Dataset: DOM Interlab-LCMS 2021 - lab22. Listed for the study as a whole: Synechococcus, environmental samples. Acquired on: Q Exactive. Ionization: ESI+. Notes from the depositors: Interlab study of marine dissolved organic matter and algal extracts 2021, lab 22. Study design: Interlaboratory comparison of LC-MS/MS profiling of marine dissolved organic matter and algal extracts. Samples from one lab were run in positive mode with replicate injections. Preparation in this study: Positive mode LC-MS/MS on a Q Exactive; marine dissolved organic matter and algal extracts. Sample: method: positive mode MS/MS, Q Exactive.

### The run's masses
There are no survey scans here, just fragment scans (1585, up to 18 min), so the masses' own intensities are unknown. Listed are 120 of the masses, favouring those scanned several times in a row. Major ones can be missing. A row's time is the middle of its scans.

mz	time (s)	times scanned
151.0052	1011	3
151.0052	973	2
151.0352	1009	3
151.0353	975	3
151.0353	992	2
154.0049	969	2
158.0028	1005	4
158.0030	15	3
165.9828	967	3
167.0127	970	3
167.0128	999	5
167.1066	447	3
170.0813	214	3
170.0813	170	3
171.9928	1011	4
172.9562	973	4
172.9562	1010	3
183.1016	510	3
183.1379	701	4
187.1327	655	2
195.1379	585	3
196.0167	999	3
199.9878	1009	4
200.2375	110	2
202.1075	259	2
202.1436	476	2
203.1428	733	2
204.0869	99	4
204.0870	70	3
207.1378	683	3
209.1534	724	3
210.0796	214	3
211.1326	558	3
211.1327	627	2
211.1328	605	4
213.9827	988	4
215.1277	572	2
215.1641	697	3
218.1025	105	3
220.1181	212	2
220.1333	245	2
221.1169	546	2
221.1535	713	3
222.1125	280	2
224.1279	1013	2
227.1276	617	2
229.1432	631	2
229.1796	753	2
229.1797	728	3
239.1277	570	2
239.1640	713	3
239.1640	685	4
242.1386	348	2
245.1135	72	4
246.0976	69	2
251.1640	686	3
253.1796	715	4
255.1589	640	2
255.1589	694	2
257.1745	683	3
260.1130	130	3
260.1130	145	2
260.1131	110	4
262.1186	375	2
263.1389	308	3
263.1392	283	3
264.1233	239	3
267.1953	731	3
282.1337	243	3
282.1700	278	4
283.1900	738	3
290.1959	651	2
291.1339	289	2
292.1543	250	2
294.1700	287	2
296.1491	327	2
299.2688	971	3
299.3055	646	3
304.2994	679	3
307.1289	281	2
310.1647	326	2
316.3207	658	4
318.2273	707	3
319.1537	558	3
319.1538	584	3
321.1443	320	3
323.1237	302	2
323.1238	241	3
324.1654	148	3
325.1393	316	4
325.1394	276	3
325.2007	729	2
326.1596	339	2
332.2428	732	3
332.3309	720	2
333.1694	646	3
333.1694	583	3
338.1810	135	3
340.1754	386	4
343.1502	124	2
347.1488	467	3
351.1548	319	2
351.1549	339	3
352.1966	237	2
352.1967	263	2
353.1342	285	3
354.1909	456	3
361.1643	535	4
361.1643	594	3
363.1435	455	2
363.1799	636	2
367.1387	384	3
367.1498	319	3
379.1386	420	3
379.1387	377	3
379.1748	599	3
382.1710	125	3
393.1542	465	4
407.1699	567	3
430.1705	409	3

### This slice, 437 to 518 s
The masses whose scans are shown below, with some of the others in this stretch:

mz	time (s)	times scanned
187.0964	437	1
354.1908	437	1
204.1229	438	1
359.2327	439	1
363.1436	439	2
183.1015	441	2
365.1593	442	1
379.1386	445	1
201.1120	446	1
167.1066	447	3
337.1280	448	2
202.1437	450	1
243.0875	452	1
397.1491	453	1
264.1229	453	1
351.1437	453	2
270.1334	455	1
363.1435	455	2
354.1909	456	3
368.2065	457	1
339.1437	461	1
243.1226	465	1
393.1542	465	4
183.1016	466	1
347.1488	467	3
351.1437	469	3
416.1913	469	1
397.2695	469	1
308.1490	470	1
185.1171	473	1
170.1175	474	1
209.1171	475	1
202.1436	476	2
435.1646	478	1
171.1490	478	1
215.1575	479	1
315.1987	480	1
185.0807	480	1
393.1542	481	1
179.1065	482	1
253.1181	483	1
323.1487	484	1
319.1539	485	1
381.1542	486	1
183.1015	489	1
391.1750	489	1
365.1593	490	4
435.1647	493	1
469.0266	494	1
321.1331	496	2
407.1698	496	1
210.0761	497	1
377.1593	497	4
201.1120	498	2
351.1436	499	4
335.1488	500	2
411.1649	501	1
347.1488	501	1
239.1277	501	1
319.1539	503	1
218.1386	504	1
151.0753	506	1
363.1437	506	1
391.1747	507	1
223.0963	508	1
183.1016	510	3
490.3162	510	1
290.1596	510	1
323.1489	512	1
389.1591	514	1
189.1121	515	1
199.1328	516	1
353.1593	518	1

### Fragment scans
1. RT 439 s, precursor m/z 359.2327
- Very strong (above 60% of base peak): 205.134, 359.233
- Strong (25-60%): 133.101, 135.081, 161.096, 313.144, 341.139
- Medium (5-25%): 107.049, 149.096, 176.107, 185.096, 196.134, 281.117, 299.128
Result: C21H31N2O3+; most likely C21H30N2O3 as [M+H]+. No structure assigned. A better scan would help confirm this.
Peak assignments:
359.233 C21H31N2O3+ (precursor)
205.134 C12H17N2O+
196.134 C11H18NO2+
185.096 C13H13O+
176.107 C11H14NO+
161.096 C11H13O+
149.096 C10H13O+
135.081 C9H11O+
133.101 C10H13+
107.049 C7H7O+

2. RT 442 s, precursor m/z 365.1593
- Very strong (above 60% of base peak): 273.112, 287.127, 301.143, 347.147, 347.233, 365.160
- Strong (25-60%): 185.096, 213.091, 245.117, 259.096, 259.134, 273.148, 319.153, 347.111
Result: C19H25O7+; most likely C19H24O7 as [M+H]+. No structure assigned.
Peak assignments:
365.160 C19H25O7+ (precursor)
319.153 C18H23O5+ loss of CH2O2
301.143 C18H21O4+ loss of CH2O2 + H2O
287.127 C17H19O4+ loss of C2H6O3
273.148 C17H21O3+ loss of C2H4O4
273.112 C16H17O4+ loss of C3H8O3
259.134 C16H19O3+
259.096 C15H15O4+
245.117 C15H17O3+
213.091 C14H13O2+
185.096 C13H13O+

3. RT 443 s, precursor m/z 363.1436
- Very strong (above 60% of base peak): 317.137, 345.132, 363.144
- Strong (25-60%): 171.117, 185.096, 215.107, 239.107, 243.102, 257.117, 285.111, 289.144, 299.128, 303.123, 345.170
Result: C19H23O7+; most likely C19H22O7 as [M+H]+. No structure assigned.
Peak assignments:
363.144 C19H23O7+ (precursor)
317.137 C18H21O5+ loss of CH2O2
303.123 C17H19O5+ loss of C2H4O2
299.128 C18H19O4+ loss of CH2O2 + H2O
289.144 C17H21O4+ loss of C2H2O3
285.111 C17H17O4+ loss of C2H6O3
257.117 C16H17O3+
243.102 C15H15O3+
239.107 C16H15O2+
215.107 C14H15O2+
185.096 C13H13O+
171.117 C13H15+
Ranked candidates for C19H22O7 [M+H]+:
0.31 Nagilactone C, CC(C)c1oc(=O)cc2c1C(O)C1OC(=O)C3(C)C(O)C4OC4C2(C)C13
0.15 CC1C(=O)OC2CC34C5OC(=O)C3(OC3OC(=O)C(C)C34C(C)C5C)C21
0.09 COC(=O)CC1OC(=O)C=C2C3(C)CCCC4(C)C(=O)OC(C43)C3OC213
0.04 CC(CO)C1OC(=O)C=C2C3(C)CC4OC4C4(C)C(=O)OC(C34)C3OC213
0.41 something else

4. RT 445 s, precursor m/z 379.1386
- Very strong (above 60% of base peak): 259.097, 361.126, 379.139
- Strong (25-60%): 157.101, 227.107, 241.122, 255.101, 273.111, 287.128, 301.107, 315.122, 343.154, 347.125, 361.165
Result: Ion formula C19H23O8+; adduct and structure open.
Peak assignments:
379.139 C19H23O8+ (precursor)
315.122 C18H19O5+ loss of CH2O2 + H2O
301.107 C17H17O5+ loss of C2H6O3
287.128 C17H19O4+ loss of C2H4O4
273.111 C16H17O4+
259.097 C15H15O4+
255.101 C16H15O3+
241.122 C16H17O2+
227.107 C15H15O2+
157.101 C12H13+

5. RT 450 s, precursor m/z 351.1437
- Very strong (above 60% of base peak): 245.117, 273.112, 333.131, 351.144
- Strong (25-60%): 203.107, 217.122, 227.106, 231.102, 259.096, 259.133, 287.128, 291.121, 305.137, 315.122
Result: C18H23O7+; most likely C18H22O7 as [M+H]+. No structure assigned.
Peak assignments:
351.144 C18H23O7+ (precursor)
315.122 C18H19O5+ loss of 2 H2O
305.137 C17H21O5+ loss of CH2O2
287.128 C17H19O4+ loss of CH2O2 + H2O
273.112 C16H17O4+ loss of C2H6O3
259.133 C16H19O3+ loss of C2H4O4
259.096 C15H15O4+ loss of C3H8O3
245.117 C15H17O3+
231.102 C14H15O3+
227.106 C15H15O2+
217.122 C14H17O2+
203.107 C13H15O2+

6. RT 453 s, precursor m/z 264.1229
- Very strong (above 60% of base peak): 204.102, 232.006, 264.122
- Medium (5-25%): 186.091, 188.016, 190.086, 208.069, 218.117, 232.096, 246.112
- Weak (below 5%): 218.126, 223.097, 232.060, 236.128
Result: C14H18NO4+; most likely C14H17NO4 as [M+H]+. No structure assigned.
Peak assignments:
264.122 C14H18NO4+ (precursor)
246.112 C14H16NO3+ loss of H2O
236.128 C13H18NO3+ loss of CO
232.096 C13H14NO3+ loss of CH4O
223.097 C12H15O4+ loss of C2H3N
218.117 C13H16NO2+ loss of CH2O2
204.102 C12H14NO2+ loss of C2H4O2
190.086 C11H12NO2+ loss of C3H6O2
186.091 C12H12NO+ loss of C2H6O3

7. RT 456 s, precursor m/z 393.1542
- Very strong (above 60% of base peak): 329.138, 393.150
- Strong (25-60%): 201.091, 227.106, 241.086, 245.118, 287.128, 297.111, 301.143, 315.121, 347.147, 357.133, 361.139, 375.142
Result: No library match. No confident formula. Neutral losses: 2 H2O to 357.133, CH2O2 + H2O to 329.138.

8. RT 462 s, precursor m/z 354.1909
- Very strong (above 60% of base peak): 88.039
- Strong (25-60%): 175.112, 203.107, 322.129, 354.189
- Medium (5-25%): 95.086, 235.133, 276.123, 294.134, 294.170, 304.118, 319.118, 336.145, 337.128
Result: C18H28NO6+; most likely C18H27NO6 as [M+H]+. No structure assigned. Class: Carboxylic acids and derivatives.
Peak assignments:
354.189 C18H28NO6+ (precursor)
294.170 C16H24NO4+ loss of C2H4O2
294.134 C15H20NO5+ loss of C3H8O
276.123 C15H18NO4+
235.133 C14H19O3+
203.107 C13H15O2+
175.112 C12H15O+
95.086 C7H11+
88.039 C3H6NO2+

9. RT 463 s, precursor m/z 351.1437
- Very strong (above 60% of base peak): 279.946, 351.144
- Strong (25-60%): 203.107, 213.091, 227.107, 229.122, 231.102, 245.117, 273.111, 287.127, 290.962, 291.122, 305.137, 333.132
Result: C18H23O7+; most likely C18H22O7 as [M+H]+. No structure assigned.
Peak assignments:
351.144 C18H23O7+ (precursor)
333.132 C18H21O6+ loss of H2O
305.137 C17H21O5+ loss of CH2O2
291.122 C16H19O5+ loss of C2H4O2
287.127 C17H19O4+ loss of CH2O2 + H2O
273.111 C16H17O4+ loss of C2H6O3
245.117 C15H17O3+
231.102 C14H15O3+
229.122 C15H17O2+
227.107 C15H15O2+
213.091 C14H13O2+
203.107 C13H15O2+

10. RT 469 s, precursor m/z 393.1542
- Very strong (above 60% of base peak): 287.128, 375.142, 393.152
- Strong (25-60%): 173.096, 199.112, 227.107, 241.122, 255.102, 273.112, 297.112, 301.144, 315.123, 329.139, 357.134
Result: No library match. No confident formula. Neutral losses: 2 H2O to 357.134, CH2O2 + H2O to 329.139.

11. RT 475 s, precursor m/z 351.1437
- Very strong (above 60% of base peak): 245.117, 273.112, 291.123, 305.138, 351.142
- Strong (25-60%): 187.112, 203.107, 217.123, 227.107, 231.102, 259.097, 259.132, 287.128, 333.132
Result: C18H23O7+; most likely C18H22O7 as [M+H]+. No structure assigned.
Peak assignments:
351.142 C18H23O7+ (precursor)
305.138 C17H21O5+ loss of CH2O2
291.123 C16H19O5+ loss of C2H4O2
287.128 C17H19O4+ loss of CH2O2 + H2O
273.112 C16H17O4+ loss of C2H6O3
259.132 C16H19O3+ loss of C2H4O4
259.097 C15H15O4+ loss of C3H8O3
245.117 C15H17O3+
231.102 C14H15O3+
227.107 C15H15O2+
217.123 C14H17O2+
203.107 C13H15O2+
187.112 C13H15O+

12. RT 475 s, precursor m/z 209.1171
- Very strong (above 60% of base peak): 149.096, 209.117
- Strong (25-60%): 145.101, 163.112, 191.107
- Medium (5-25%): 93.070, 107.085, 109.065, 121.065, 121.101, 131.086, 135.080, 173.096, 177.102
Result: [M+H-H2O]+ of C12H18O4; a weak lead is 12-hydroxyjasmonic acid, O=C(O)CC1CCC(=O)C1CC=CCCO or something close to it.
Peak assignments:
209.117 C12H17O3+ (precursor)
191.107 C12H15O2+ loss of H2O
173.096 C12H13O+ loss of 2 H2O
163.112 C11H15O+ loss of CH2O2
149.096 C10H13O+ loss of C2H4O2
145.101 C11H13+ loss of CH2O2 + H2O
135.080 C9H11O+ loss of C3H6O2
131.086 C10H11+ loss of C2H6O3
121.101 C9H13+ loss of C3H4O3
121.065 C8H9O+ loss of C4H8O2
109.065 C7H9O+
107.085 C8H11+
93.070 C7H9+
Ranked candidates for C12H18O4 [M+H-H2O]+:
0.22 12-hydroxyjasmonic acid, O=C(O)CC1CCC(=O)C1CC=CCCO
0.06 4'-hydroxyjasmonic acid, CC(O)C=CCC1C(=O)CCC1CC(=O)O
0.72 something else

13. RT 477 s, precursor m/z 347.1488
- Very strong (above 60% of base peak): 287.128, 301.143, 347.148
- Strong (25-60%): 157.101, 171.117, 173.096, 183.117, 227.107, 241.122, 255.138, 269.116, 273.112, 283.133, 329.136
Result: Ion formula C19H23O6+; adduct and structure open.
Peak assignments:
347.148 C19H23O6+ (precursor)
301.143 C18H21O4+ loss of CH2O2
287.128 C17H19O4+ loss of C2H4O2
283.133 C18H19O3+ loss of CH2O2 + H2O
273.112 C16H17O4+ loss of C3H6O2
255.138 C17H19O2+ loss of C2H4O4
241.122 C16H17O2+
227.107 C15H15O2+
183.117 C14H15+
173.096 C12H13O+
171.117 C13H15+
157.101 C12H13+

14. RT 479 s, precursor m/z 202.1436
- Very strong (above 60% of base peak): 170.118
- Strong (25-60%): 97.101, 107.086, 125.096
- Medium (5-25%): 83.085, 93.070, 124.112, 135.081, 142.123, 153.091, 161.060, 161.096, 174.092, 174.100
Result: C10H20NO3+; most likely C10H19NO3 as [M+H]+. No structure assigned. Class: Fatty Acyls.
Peak assignments:
170.118 C9H16NO2+ loss of CH4O
153.091 C9H13O2+
142.123 C8H16NO+ loss of C2H4O2
135.081 C9H11O+
125.096 C8H13O+ loss of C2H7NO2
124.112 C8H14N+ loss of C2H6O3
107.086 C8H11+
97.101 C7H13+
93.070 C7H9+
83.085 C6H11+
Ranked candidates for C10H19NO3 [M+H]+:
0.42 methyl 9-amino-9-oxononanoate, COC(=O)CCCCCCCC(N)=O
0.03 10-amino-10-oxodecanoic acid, NC(=O)CCCCCCCCC(=O)O
0.03 8-amino-3,6-dimethyl-8-oxooctanoic acid, CC(CCC(C)CC(=O)O)CC(N)=O
0.52 something else

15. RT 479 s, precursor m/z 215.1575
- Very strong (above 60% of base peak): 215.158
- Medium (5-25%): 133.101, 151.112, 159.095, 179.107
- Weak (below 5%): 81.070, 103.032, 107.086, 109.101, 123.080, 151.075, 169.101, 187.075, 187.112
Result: Best ion formula, uncertain: C11H23N2S+. This spectrum alone may not be enough to confirm it.

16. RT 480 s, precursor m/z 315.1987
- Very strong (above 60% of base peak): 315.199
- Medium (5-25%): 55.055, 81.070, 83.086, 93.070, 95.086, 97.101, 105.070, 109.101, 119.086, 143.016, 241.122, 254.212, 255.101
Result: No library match. Ranked ion formulas (unconfirmed): C17H31O3S+ 0.19. Small ions: 109.101 C8H13+, 105.070 C8H9+, 97.101 C7H13+, 95.086 C7H11+, 93.070 C7H9+, 83.086 C6H11+, 81.070 C6H9+, 55.055 C4H7+.

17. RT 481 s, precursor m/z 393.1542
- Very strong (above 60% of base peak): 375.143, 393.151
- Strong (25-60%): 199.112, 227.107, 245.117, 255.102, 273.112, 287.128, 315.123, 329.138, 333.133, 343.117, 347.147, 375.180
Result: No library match. No confident formula. Neutral losses: H2O to 375.143, C2H4O2 to 333.133, CH2O2 + H2O to 329.138.

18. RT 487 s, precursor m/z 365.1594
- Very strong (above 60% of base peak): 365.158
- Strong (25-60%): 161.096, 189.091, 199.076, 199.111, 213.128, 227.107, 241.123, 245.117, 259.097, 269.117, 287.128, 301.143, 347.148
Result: C19H25O7+; most likely C19H24O7 as [M+H]+. No structure assigned.
Peak assignments:
365.158 C19H25O7+ (precursor)
347.148 C19H23O6+ loss of H2O
301.143 C18H21O4+ loss of CH2O2 + H2O
287.128 C17H19O4+ loss of C2H6O3
269.117 C17H17O3+
259.097 C15H15O4+
245.117 C15H17O3+
241.123 C16H17O2+
227.107 C15H15O2+
213.128 C15H17O+
199.111 C14H15O+
199.076 C13H11O2+
189.091 C12H13O2+
161.096 C11H13O+

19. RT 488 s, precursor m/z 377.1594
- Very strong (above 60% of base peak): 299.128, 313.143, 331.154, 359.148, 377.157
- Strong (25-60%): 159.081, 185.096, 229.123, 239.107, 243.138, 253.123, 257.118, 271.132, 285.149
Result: C20H25O7+; most likely C20H24O7 as [M+H]+. No structure assigned.
Peak assignments:
377.157 C20H25O7+ (precursor)
331.154 C19H23O5+ loss of CH2O2
313.143 C19H21O4+ loss of CH2O2 + H2O
299.128 C18H19O4+ loss of C2H6O3
285.149 C18H21O3+ loss of C2H4O4
271.132 C17H19O3+
257.118 C16H17O3+
253.123 C17H17O2+
243.138 C16H19O2+
239.107 C16H15O2+
229.123 C15H17O2+
185.096 C13H13O+
159.081 C11H11O+

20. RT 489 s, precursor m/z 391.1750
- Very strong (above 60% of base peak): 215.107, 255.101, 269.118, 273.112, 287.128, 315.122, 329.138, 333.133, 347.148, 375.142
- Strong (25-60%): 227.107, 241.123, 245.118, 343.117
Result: C21H27O7+; most likely C21H26O7 as [M+H]+. No structure assigned.
Peak assignments:
375.142 C20H23O7+ loss of CH4
347.148 C19H23O6+ loss of C2H4O
343.117 C19H19O6+
333.133 C18H21O6+ loss of C3H6O
329.138 C19H21O5+ loss of C2H6O2
315.122 C18H19O5+ loss of C3H8O2
287.128 C17H19O4+
273.112 C16H17O4+
269.118 C17H17O3+
255.101 C16H15O3+
245.118 C15H17O3+
241.123 C16H17O2+
227.107 C15H15O2+
215.107 C14H15O2+

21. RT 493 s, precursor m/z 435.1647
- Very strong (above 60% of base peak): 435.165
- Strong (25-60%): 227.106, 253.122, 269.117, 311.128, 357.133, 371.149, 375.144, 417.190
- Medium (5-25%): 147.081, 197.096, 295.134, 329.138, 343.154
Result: C22H27O9+; most likely C22H26O9 as [M+H]+. No structure assigned.
Peak assignments:
435.165 C22H27O9+ (precursor)
375.144 C20H23O7+ loss of C2H4O2
371.149 C21H23O6+ loss of CH2O2 + H2O
357.133 C20H21O6+ loss of C2H6O3
343.154 C20H23O5+ loss of C2H4O4
329.138 C19H21O5+
311.128 C19H19O4+
295.134 C19H19O3+
269.117 C17H17O3+
253.122 C17H17O2+
227.106 C15H15O2+
197.096 C14H13O+
147.081 C10H11O+

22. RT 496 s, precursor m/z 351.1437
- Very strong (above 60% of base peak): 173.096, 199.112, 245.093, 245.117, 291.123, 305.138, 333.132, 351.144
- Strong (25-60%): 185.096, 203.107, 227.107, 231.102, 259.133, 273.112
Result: C18H23O7+; most likely C18H22O7 as [M+H]+. No structure assigned.
Peak assignments:
351.144 C18H23O7+ (precursor)
333.132 C18H21O6+ loss of H2O
305.138 C17H21O5+ loss of CH2O2
291.123 C16H19O5+ loss of C2H4O2
273.112 C16H17O4+ loss of C2H6O3
259.133 C16H19O3+ loss of C2H4O4
245.117 C15H17O3+
231.102 C14H15O3+
227.107 C15H15O2+
203.107 C13H15O2+
199.112 C14H15O+
185.096 C13H13O+
173.096 C12H13O+

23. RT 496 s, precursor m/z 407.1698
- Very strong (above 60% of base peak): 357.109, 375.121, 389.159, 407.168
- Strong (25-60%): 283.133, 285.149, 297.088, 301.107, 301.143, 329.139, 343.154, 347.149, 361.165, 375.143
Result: C21H27O8+; most likely C21H26O8 as [M+H]+. No structure assigned.
Peak assignments:
407.168 C21H27O8+ (precursor)
389.159 C21H25O7+ loss of H2O
375.143 C20H23O7+ loss of CH4O
361.165 C20H25O6+ loss of CH2O2
347.149 C19H23O6+ loss of C2H4O2
343.154 C20H23O5+ loss of CH2O2 + H2O
329.139 C19H21O5+ loss of C2H6O3
301.143 C18H21O4+
301.107 C17H17O5+
285.149 C18H21O3+
283.133 C18H19O3+

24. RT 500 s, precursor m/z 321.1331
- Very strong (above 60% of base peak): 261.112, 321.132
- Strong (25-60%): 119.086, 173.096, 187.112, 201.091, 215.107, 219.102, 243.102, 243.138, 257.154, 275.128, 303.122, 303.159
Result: C17H21O6+; most likely C17H20O6 as [M+H]+. No structure assigned.
Peak assignments:
321.132 C17H21O6+ (precursor)
303.122 C17H19O5+ loss of H2O
275.128 C16H19O4+ loss of CH2O2
261.112 C15H17O4+ loss of C2H4O2
243.138 C16H19O2+ loss of CH2O4
243.102 C15H15O3+ loss of C2H6O3
219.102 C13H15O3+
215.107 C14H15O2+
201.091 C13H13O2+
187.112 C13H15O+
173.096 C12H13O+
119.086 C9H11+

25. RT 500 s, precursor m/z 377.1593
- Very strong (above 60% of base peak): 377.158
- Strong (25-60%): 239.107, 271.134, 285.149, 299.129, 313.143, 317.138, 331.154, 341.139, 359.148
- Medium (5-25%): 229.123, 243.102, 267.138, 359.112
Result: C20H25O7+; most likely C20H24O7 as [M+H]+. No structure assigned.
Peak assignments:
377.158 C20H25O7+ (precursor)
359.148 C20H23O6+ loss of H2O
341.139 C20H21O5+ loss of 2 H2O
331.154 C19H23O5+ loss of CH2O2
317.138 C18H21O5+ loss of C2H4O2
313.143 C19H21O4+ loss of CH2O2 + H2O
299.129 C18H19O4+ loss of C2H6O3
285.149 C18H21O3+ loss of C2H4O4
271.134 C17H19O3+
267.138 C18H19O2+
243.102 C15H15O3+
239.107 C16H15O2+
229.123 C15H17O2+

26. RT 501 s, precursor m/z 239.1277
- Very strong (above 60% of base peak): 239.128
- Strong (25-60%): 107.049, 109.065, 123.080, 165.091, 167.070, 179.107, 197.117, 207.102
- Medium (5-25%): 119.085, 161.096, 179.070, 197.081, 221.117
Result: Ion formula C13H19O4+; adduct and structure open.
Peak assignments:
239.128 C13H19O4+ (precursor)
221.117 C13H17O3+ loss of H2O
207.102 C12H15O3+ loss of CH4O
197.117 C11H17O3+ loss of C2H2O
197.081 C10H13O4+ loss of C3H6
179.107 C11H15O2+ loss of C2H4O2
179.070 C10H11O3+ loss of C3H8O
167.070 C9H11O3+ loss of C4H8O
165.091 C10H13O2+ loss of C3H6O2
161.096 C11H13O+ loss of C2H6O3
123.080 C8H11O+
119.085 C9H11+
109.065 C7H9O+
107.049 C7H7O+

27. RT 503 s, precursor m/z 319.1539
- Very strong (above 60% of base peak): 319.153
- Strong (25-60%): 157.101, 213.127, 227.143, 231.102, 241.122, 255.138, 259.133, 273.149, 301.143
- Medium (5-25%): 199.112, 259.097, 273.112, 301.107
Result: Ion formula C18H23O5+; adduct and structure open.
Peak assignments:
319.153 C18H23O5+ (precursor)
301.143 C18H21O4+ loss of H2O
273.149 C17H21O3+ loss of CH2O2
273.112 C16H17O4+ loss of C2H6O
259.133 C16H19O3+ loss of C2H4O2
259.097 C15H15O4+ loss of C3H8O
255.138 C17H19O2+ loss of CH2O2 + H2O
241.122 C16H17O2+ loss of C2H6O3
231.102 C14H15O3+ loss of C4H8O2
227.143 C16H19O+ loss of C2H4O4
213.127 C15H17O+
199.112 C14H15O+
157.101 C12H13+

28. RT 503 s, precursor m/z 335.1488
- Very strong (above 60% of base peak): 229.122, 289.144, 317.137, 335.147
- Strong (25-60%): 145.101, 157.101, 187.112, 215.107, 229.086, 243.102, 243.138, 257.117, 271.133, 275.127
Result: Ion formula C18H23O6+; adduct and structure open.
Peak assignments:
335.147 C18H23O6+ (precursor)
317.137 C18H21O5+ loss of H2O
289.144 C17H21O4+ loss of CH2O2
275.127 C16H19O4+ loss of C2H4O2
271.133 C17H19O3+ loss of CH2O2 + H2O
257.117 C16H17O3+ loss of C2H6O3
243.138 C16H19O2+ loss of C2H4O4
243.102 C15H15O3+ loss of C3H8O3
229.122 C15H17O2+
229.086 C14H13O3+
215.107 C14H15O2+
187.112 C13H15O+
157.101 C12H13+
145.101 C11H13+

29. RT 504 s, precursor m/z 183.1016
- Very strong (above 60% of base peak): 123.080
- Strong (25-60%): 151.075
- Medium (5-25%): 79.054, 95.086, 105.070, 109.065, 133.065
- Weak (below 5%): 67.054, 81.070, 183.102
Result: Ion formula C10H15O3+; adduct and structure open.
Peak assignments:
183.102 C10H15O3+ (precursor)
151.075 C9H11O2+ loss of CH4O
133.065 C9H9O+
123.080 C8H11O+ loss of C2H4O2
109.065 C7H9O+ loss of C3H6O2
105.070 C8H9+ loss of C2H6O3
95.086 C7H11+ loss of C3H4O3
79.054 C6H7+

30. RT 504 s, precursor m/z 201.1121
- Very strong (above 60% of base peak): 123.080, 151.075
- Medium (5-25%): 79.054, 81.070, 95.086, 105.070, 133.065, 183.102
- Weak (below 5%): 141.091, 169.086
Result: Ion formula C10H17O4+; adduct and structure open.
Peak assignments:
183.102 C10H15O3+ loss of H2O
151.075 C9H11O2+
141.091 C8H13O2+ loss of C2H4O2
133.065 C9H9O+
123.080 C8H11O+ loss of C2H6O3
105.070 C8H9+
95.086 C7H11+
81.070 C6H9+
79.054 C6H7+

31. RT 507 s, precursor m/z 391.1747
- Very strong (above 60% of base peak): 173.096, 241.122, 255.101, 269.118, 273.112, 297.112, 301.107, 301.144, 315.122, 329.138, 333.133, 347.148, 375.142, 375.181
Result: C21H27O7+; most likely C21H26O7 as [M+H]+. No structure assigned.
Peak assignments:
347.148 C19H23O6+ loss of C2H4O
333.133 C18H21O6+ loss of C3H6O
329.138 C19H21O5+ loss of C2H6O2
315.122 C18H19O5+ loss of C3H8O2
301.144 C18H21O4+ loss of C3H6O3
301.107 C17H17O5+ loss of C4H10O2
297.112 C18H17O4+
273.112 C16H17O4+
269.118 C17H17O3+
255.101 C16H15O3+
241.122 C16H17O2+
173.096 C12H13O+

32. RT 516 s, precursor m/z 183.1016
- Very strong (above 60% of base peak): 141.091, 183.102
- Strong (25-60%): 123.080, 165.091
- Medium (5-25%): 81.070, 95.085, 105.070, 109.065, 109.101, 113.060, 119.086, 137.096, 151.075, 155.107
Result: Ion formula C10H15O3+; adduct and structure open.
Peak assignments:
183.102 C10H15O3+ (precursor)
165.091 C10H13O2+ loss of H2O
155.107 C9H15O2+ loss of CO
151.075 C9H11O2+ loss of CH4O
141.091 C8H13O2+ loss of C2H2O
137.096 C9H13O+ loss of CH2O2
123.080 C8H11O+ loss of C2H4O2
119.086 C9H11+ loss of CH2O2 + H2O
113.060 C6H9O2+ loss of C4H6O
109.101 C8H13+ loss of C2H2O3
109.065 C7H9O+ loss of C3H6O2
105.070 C8H9+ loss of C2H6O3
95.085 C7H11+ loss of C3H4O3
81.070 C6H9+

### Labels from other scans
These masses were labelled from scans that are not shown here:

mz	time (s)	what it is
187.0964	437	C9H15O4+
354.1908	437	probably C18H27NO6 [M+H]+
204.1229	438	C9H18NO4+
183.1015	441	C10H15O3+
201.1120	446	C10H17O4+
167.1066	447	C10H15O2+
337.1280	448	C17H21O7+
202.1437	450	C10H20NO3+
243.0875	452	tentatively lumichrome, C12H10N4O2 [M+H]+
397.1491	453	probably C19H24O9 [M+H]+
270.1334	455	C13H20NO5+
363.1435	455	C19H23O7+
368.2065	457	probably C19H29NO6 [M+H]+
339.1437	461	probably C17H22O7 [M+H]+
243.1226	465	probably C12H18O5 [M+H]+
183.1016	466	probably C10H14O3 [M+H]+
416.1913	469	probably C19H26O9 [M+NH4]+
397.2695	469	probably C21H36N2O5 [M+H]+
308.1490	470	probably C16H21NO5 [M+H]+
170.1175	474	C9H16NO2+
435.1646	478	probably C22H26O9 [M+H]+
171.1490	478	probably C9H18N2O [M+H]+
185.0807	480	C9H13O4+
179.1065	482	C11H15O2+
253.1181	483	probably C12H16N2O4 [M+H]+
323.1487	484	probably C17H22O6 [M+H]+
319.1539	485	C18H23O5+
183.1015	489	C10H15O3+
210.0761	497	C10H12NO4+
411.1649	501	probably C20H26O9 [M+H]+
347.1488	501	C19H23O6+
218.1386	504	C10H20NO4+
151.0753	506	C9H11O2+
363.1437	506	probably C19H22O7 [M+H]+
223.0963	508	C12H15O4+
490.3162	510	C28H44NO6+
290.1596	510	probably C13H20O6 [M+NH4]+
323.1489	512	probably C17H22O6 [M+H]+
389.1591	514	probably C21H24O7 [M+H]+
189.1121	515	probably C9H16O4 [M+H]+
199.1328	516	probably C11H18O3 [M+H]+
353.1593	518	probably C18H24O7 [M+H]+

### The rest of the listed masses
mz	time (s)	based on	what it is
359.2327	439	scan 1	probably C21H30N2O3 [M+H]+
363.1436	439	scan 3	probably C19H22O7 [M+H]+
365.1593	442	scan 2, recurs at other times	probably C19H24O7 [M+H]+ (perhaps background, or a peak's tail)
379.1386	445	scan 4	C19H23O8+
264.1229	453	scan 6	probably C14H17NO4 [M+H]+
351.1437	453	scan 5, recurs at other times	probably C18H22O7 [M+H]+ (perhaps background, or a peak's tail)
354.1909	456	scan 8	probably C18H27NO6 [M+H]+
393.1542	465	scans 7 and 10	unassigned
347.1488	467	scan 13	C19H23O6+
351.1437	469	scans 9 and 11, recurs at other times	probably C18H22O7 [M+H]+ (perhaps background, or a peak's tail)
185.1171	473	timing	probably [M+H-NH3]+ of the molecule that gives 202.1436 (C10H19NO3)
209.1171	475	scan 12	tentatively 12-hydroxyjasmonic acid or an isomer, C12H18O4 [M+H-H2O]+
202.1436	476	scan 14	probably C10H19NO3 [M+H]+
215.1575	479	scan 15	tentatively C11H23N2S+
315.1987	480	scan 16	unassigned
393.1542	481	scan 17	unassigned
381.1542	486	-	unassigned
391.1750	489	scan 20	probably C21H26O7 [M+H]+
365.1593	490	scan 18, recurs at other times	probably C19H24O7 [M+H]+ (perhaps background, or a peak's tail)
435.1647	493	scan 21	probably C22H26O9 [M+H]+
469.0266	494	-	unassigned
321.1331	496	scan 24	probably C17H20O6 [M+H]+
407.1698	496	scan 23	probably C21H26O8 [M+H]+
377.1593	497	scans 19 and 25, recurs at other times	probably C20H24O7 [M+H]+ (perhaps background, or a peak's tail)
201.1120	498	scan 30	C10H17O4+
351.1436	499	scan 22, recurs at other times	probably C18H22O7 [M+H]+ (perhaps background, or a peak's tail)
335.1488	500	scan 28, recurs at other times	C18H23O6+ (perhaps background, or a peak's tail)
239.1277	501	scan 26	C13H19O4+
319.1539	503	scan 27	C18H23O5+
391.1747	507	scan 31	probably C21H26O7 [M+H]+
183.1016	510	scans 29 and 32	C10H15O3+

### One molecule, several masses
- At 476 s, 2 masses probably come from one molecule, C10H19NO3: 202.1436 [M+H]+ and 185.1171 [M+H-NH3]+.